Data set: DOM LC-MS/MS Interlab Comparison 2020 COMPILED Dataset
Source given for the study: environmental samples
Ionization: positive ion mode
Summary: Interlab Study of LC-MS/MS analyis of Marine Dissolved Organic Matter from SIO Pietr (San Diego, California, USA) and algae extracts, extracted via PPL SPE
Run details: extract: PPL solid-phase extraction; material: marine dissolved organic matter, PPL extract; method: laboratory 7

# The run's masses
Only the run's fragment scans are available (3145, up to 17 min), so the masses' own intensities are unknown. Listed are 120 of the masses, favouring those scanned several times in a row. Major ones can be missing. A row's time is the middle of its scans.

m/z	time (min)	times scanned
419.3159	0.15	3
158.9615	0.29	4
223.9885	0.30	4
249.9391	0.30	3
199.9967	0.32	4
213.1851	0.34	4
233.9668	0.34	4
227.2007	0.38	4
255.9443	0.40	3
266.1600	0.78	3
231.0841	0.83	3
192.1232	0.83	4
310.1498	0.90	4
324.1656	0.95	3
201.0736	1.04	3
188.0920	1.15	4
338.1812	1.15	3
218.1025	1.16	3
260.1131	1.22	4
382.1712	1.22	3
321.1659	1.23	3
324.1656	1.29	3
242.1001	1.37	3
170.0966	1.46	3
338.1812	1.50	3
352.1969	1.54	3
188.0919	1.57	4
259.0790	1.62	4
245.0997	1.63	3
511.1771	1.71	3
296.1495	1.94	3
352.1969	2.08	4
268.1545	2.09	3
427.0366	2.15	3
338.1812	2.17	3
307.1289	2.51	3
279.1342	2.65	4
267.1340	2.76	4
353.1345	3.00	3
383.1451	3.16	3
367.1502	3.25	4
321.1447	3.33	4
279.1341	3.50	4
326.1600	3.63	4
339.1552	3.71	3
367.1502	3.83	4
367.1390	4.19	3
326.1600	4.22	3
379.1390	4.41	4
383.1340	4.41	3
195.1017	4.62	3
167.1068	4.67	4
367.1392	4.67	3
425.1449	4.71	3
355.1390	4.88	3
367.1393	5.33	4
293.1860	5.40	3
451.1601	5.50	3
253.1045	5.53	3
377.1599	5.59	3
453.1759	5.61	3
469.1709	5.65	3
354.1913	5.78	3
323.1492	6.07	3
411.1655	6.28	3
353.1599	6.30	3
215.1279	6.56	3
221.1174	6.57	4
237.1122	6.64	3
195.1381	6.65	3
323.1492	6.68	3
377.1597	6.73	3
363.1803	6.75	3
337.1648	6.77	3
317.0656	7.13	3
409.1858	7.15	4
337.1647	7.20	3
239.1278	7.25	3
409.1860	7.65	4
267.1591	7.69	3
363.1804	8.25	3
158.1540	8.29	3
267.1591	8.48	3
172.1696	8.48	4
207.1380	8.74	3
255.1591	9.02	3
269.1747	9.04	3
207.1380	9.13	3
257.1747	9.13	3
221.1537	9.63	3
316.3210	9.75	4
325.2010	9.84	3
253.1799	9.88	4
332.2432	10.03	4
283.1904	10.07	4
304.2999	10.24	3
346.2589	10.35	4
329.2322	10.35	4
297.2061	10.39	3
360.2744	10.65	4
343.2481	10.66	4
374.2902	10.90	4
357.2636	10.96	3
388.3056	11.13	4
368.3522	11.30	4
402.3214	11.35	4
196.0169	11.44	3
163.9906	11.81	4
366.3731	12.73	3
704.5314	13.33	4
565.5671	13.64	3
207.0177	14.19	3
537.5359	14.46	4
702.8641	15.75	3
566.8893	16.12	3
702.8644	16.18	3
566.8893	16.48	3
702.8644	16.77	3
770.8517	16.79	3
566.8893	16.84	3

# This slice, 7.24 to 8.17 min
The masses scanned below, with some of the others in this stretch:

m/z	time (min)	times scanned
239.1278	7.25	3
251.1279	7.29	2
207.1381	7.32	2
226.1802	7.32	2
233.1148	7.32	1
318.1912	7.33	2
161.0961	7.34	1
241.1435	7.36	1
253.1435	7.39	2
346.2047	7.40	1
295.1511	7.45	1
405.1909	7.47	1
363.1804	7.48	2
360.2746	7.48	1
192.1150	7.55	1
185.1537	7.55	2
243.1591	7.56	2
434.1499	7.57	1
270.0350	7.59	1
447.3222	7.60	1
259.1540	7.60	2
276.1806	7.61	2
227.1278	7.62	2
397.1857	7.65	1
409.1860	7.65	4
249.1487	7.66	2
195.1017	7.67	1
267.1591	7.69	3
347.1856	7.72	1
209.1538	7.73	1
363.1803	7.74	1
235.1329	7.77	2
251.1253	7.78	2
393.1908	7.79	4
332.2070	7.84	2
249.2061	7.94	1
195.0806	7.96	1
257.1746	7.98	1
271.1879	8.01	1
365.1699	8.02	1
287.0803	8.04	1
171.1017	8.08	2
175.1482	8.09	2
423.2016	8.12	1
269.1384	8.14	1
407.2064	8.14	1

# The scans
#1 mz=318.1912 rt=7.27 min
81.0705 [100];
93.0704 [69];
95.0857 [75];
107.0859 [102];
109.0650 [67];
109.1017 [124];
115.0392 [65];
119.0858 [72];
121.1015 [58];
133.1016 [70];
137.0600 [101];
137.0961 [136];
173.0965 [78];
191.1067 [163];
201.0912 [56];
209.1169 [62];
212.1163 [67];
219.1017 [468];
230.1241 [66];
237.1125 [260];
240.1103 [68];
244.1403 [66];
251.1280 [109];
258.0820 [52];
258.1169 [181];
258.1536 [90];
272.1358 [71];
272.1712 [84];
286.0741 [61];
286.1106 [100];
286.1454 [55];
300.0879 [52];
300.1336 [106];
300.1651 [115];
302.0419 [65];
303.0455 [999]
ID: Likely formula C15H24O6 ([M+NH4]+, ion C15H28NO6+). This scan alone may not settle the call.

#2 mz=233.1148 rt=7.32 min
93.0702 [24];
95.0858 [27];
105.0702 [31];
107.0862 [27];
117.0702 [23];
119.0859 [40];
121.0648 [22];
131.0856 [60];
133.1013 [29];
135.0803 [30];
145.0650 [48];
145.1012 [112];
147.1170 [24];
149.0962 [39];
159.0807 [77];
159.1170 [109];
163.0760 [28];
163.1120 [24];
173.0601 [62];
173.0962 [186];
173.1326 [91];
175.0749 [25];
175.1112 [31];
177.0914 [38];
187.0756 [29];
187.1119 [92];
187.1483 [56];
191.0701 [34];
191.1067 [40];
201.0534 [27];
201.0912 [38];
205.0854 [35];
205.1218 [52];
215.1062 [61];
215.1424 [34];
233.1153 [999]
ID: Fragments: 173.0962 C12H13O+, 159.1170 C12H15+, 145.1012 C11H13+. Likely formula C12H18O3 ([M+Na]+, ion C12H18NaO3+).

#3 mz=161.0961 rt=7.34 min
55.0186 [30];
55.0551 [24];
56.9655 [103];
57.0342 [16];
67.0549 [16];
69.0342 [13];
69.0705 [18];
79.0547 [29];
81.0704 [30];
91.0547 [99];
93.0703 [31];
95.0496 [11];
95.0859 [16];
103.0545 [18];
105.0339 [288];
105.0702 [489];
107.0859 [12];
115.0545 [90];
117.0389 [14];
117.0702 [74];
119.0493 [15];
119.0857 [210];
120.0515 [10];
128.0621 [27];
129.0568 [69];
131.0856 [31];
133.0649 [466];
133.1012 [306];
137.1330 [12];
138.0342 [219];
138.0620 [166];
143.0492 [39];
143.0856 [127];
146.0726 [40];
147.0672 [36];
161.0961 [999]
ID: Fragment formulas: 133.1012 C10H13+, 133.0649 C9H9O+, 105.0702 C8H9+. Composition C11H13O+; not identified further.

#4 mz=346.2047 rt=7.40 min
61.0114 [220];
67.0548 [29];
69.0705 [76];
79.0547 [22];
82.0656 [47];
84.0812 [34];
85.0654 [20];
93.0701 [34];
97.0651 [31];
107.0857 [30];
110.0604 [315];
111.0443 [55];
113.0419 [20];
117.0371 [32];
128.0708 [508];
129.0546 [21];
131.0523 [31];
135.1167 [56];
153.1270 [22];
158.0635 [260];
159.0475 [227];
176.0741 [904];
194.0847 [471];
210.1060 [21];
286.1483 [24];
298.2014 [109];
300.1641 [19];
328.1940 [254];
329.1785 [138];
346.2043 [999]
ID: Assigned ions: 176.0741 C7H14NO2S+, 128.0708 C6H10NO2+. Ion formula probably C17H32NO4S+.

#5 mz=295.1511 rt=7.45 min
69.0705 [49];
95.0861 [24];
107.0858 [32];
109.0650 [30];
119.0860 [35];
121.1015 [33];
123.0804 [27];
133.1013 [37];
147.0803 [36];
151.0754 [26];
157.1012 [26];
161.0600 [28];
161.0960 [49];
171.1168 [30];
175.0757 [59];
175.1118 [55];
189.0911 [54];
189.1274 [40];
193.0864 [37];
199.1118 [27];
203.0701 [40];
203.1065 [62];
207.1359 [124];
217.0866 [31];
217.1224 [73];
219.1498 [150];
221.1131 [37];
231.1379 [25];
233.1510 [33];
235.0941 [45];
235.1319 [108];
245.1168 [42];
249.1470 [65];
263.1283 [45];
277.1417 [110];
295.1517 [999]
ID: Mass differences fit H2O to 277.1417, CH2O2 to 249.1470, C2H4O2 to 235.1319. Ion formula probably C14H24NaO5+. This ion alone may not settle the call.

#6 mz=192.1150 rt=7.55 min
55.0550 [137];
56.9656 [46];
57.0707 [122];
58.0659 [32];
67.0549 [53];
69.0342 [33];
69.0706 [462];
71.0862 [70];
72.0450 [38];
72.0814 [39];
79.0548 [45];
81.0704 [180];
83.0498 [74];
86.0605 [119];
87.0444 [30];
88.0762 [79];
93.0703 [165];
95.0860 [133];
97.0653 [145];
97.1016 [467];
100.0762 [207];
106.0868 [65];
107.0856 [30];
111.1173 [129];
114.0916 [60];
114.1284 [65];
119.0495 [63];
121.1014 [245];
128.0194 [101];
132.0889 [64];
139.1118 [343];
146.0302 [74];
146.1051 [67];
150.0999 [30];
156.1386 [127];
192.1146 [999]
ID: Mass differences fit HCl to 156.1386. Fragments with one fitting formula: 139.1118 C9H15O+, 121.1014 C9H13+, 100.0762 C5H10NO+, 97.1016 C7H13+, 69.0706 C5H9+.

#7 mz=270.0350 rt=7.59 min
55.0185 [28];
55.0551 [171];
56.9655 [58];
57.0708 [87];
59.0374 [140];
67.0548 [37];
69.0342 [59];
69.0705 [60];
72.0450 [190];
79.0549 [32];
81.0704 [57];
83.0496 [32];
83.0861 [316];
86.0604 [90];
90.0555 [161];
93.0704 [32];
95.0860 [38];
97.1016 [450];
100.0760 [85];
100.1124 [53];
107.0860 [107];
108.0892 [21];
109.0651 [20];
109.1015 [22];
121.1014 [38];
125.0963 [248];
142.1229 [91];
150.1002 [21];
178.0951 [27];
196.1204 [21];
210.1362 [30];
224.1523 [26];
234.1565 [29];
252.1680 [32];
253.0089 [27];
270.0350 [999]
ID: Formula candidates: C12H13ClNO2S+ 0.81. Top candidate: [M+H]+ of C12H12ClNO2S. If C12H13ClNO2S+: assigned product ions: 90.0555 C3H8NO2+, 83.0861 C6H11+, 72.0450 C3H6NO+, 55.0551 C4H7+.

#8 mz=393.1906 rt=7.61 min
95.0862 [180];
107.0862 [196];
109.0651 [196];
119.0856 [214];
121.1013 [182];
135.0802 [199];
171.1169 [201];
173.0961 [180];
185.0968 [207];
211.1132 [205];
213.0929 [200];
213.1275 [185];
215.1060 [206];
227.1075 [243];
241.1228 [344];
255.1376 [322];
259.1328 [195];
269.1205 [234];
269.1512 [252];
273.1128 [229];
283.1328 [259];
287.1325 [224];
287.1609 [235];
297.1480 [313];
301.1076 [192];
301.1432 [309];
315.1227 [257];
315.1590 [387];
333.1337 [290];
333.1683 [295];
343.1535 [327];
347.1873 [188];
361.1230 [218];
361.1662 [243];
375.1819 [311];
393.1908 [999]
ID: Mass differences fit H2O to 375.1819, CH4O to 361.1662, CH2O2 to 347.1873, C6H12O6 to 213.1275. Assigned product ions: 375.1819 C21H27O6+, 333.1337 C18H21O6+, 283.1328 C18H19O3+, 241.1228 C16H17O2+. Likely formula C21H28O7 ([M+H]+, ion C21H29O7+).

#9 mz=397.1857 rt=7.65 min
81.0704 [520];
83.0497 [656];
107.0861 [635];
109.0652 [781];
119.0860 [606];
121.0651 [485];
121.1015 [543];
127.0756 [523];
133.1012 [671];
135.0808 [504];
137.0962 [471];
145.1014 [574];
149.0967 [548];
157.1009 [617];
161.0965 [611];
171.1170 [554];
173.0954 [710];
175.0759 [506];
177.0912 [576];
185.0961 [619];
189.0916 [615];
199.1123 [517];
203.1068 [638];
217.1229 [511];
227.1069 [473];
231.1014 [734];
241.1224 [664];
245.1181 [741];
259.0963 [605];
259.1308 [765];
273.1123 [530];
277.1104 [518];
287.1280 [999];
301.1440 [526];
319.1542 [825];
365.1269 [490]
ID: Mass differences fit C6H12O6 to 217.1229. Likely formula C20H28O8 ([M+H]+, ion C20H29O8+).

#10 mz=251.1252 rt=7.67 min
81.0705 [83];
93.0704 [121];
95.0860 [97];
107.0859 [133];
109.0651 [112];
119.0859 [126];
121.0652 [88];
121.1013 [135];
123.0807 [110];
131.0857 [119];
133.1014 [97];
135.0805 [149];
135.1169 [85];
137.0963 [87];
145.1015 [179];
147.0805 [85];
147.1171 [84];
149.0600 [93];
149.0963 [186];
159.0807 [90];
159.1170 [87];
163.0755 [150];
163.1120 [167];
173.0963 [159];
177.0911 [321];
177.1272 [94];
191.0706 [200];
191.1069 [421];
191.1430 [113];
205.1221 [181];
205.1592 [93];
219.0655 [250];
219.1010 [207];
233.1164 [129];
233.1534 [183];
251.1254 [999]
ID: Mass differences fit H2O to 233.1164. Assigned product ions: 191.1069 C12H15O2+, 177.0911 C11H13O2+, 173.0963 C12H13O+, 163.1120 C11H15O+, 149.0963 C10H13O+, 145.1015 C11H13+. Likely formula C12H20O4 ([M+Na]+, ion C12H20NaO4+).

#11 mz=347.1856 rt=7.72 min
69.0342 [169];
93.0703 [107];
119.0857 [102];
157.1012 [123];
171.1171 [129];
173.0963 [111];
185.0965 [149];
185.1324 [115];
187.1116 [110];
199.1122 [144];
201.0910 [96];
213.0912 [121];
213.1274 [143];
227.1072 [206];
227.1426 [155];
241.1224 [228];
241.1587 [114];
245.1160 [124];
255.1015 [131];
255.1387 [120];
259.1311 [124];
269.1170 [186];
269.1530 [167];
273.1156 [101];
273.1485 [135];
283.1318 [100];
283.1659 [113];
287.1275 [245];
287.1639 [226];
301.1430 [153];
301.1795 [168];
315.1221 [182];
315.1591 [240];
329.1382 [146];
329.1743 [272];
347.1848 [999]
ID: Mass differences fit CH4O to 315.1591, C6H10O5 to 185.1324. Composition C20H27O5+; not identified further.

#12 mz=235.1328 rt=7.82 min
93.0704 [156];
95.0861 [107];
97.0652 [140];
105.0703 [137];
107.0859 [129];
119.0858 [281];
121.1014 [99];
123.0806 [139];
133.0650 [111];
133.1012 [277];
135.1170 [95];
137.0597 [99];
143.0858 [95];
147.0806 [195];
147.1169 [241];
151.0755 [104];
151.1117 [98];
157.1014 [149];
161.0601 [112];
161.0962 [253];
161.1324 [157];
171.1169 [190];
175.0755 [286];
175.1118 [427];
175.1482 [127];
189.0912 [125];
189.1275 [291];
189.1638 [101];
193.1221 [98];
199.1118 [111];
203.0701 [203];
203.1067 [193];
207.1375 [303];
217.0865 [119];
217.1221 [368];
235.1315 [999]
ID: Mass differences fit H2O to 217.1221, CO to 207.1375, CH2O2 to 189.1275, C2H4O2 to 175.1118. Fragments with one fitting formula: 161.0962 C11H13O+, 147.1169 C11H15+, 147.0806 C10H11O+, 133.1012 C10H13+, 119.0858 C9H11+.

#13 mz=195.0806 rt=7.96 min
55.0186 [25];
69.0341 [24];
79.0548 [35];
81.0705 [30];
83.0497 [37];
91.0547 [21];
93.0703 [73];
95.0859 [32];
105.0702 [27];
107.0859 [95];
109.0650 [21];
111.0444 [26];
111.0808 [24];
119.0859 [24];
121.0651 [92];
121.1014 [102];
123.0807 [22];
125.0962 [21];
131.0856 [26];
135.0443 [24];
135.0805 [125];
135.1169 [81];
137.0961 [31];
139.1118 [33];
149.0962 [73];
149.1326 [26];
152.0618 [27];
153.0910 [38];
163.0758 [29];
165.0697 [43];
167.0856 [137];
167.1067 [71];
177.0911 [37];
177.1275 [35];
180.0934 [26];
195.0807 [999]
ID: Mass differences fit CO to 167.0856, CH2O to 165.0697. Peaks explained: 167.0856 C13H11+, 165.0697 C13H9+, 91.0547 C7H7+, 79.0548 C6H7+, 69.0341 C4H5O+, 55.0186 C3H3O+. Ion formula probably C14H11O+.

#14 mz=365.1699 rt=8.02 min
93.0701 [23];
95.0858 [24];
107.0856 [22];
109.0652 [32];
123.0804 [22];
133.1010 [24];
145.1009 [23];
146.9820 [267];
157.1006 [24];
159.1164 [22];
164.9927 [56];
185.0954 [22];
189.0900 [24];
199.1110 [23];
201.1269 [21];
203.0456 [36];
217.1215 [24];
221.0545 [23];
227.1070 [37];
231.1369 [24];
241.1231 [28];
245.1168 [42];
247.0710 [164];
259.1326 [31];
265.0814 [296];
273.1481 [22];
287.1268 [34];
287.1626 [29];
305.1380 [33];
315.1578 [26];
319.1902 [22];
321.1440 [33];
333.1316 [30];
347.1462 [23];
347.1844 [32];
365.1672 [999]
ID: Fragments with one fitting formula: 123.0804 C8H11O+, 109.0652 C7H9O+, 107.0856 C8H11+, 95.0858 C7H11+, 93.0701 C7H9+. Formula candidates: C14H31NaO7P+ 0.25.

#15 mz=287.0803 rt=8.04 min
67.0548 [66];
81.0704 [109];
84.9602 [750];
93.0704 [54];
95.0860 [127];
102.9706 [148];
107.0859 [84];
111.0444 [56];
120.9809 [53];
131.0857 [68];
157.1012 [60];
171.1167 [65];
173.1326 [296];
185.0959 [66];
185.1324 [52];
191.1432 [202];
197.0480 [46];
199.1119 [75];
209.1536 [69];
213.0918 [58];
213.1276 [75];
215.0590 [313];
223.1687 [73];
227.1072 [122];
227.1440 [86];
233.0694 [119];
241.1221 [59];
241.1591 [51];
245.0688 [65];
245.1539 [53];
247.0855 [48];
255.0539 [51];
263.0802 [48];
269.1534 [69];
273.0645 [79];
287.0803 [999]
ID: Fragments with one fitting formula: 131.0857 C10H11+, 107.0859 C8H11+, 95.0860 C7H11+, 81.0704 C6H9+, 67.0548 C5H7+.

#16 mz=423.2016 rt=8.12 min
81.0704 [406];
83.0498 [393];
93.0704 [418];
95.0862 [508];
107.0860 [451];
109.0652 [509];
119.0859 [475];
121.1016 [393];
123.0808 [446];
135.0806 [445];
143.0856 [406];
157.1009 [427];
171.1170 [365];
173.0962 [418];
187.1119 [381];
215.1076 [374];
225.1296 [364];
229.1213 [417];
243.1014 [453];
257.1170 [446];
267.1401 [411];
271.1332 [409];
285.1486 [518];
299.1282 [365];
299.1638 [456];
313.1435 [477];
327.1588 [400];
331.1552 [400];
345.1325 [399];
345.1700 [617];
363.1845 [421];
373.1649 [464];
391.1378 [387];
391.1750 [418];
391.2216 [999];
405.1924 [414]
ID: Mass differences fit H2O to 405.1924. Assigned ions: 373.1649 C21H25O6+, 345.1700 C20H25O5+, 285.1486 C18H21O3+, 119.0859 C9H11+, 109.0652 C7H9O+, 95.0862 C7H11+. Likely formula C22H30O8 ([M+H]+, ion C22H31O8+).

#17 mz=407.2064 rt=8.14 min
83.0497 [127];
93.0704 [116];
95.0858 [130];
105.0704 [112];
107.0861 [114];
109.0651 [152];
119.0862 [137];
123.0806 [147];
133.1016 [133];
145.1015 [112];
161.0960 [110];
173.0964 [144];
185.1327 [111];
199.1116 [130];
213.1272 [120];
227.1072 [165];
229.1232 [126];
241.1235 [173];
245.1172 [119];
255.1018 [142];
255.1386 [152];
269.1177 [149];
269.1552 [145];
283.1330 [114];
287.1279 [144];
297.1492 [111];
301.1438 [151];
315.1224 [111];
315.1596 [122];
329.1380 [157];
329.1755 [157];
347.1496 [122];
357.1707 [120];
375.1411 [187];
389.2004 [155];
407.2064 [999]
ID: Likely formula C22H30O7 ([M+H]+, ion C22H31O7+).

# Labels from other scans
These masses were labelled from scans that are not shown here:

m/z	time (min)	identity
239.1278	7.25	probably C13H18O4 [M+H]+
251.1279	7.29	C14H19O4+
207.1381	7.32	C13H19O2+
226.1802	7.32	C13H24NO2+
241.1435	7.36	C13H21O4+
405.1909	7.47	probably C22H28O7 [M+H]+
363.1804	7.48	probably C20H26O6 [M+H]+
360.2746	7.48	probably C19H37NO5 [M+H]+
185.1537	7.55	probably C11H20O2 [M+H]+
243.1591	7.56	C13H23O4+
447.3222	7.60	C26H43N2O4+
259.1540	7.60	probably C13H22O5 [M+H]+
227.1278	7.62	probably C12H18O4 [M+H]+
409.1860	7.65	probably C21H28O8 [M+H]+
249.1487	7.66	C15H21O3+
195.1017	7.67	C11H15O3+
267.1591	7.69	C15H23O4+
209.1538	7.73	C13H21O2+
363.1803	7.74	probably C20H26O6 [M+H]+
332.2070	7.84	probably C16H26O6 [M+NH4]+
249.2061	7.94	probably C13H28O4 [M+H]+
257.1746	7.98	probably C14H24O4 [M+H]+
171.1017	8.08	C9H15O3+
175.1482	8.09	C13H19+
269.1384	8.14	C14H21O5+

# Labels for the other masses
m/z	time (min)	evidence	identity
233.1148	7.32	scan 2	probably C12H18O3 [M+Na]+
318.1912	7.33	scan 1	probably C15H24O6 [M+NH4]+
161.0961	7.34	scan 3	C11H13O+
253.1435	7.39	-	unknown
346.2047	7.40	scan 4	tentatively C17H32NO4S+
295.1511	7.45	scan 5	tentatively C14H24NaO5+
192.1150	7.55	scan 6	unknown
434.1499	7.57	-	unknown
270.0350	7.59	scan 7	unknown
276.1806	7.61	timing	probably [M+NH4]+ of the molecule that gives 259.1540 (C13H22O5)
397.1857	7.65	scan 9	probably C20H28O8 [M+H]+
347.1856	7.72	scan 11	C20H27O5+
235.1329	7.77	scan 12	unknown
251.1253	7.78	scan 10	probably C12H20O4 [M+Na]+
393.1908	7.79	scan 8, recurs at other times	probably C21H28O7 [M+H]+ (perhaps background, or a peak's tail)
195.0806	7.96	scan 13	tentatively C14H11O+
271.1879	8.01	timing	probably [M+Na]+ of the molecule that gives 249.2061 (C13H28O4)
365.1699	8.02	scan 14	unknown
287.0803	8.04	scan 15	unknown
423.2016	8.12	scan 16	probably C22H30O8 [M+H]+
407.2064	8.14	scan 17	probably C22H30O7 [M+H]+

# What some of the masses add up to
- At 7.60 min, 2 masses probably come from one molecule, C13H22O5: 259.1540 [M+H]+ and 276.1806 [M+NH4]+.
- At 7.94 min, 2 masses probably come from one molecule, C13H28O4: 249.2061 [M+H]+ and 271.1879 [M+Na]+.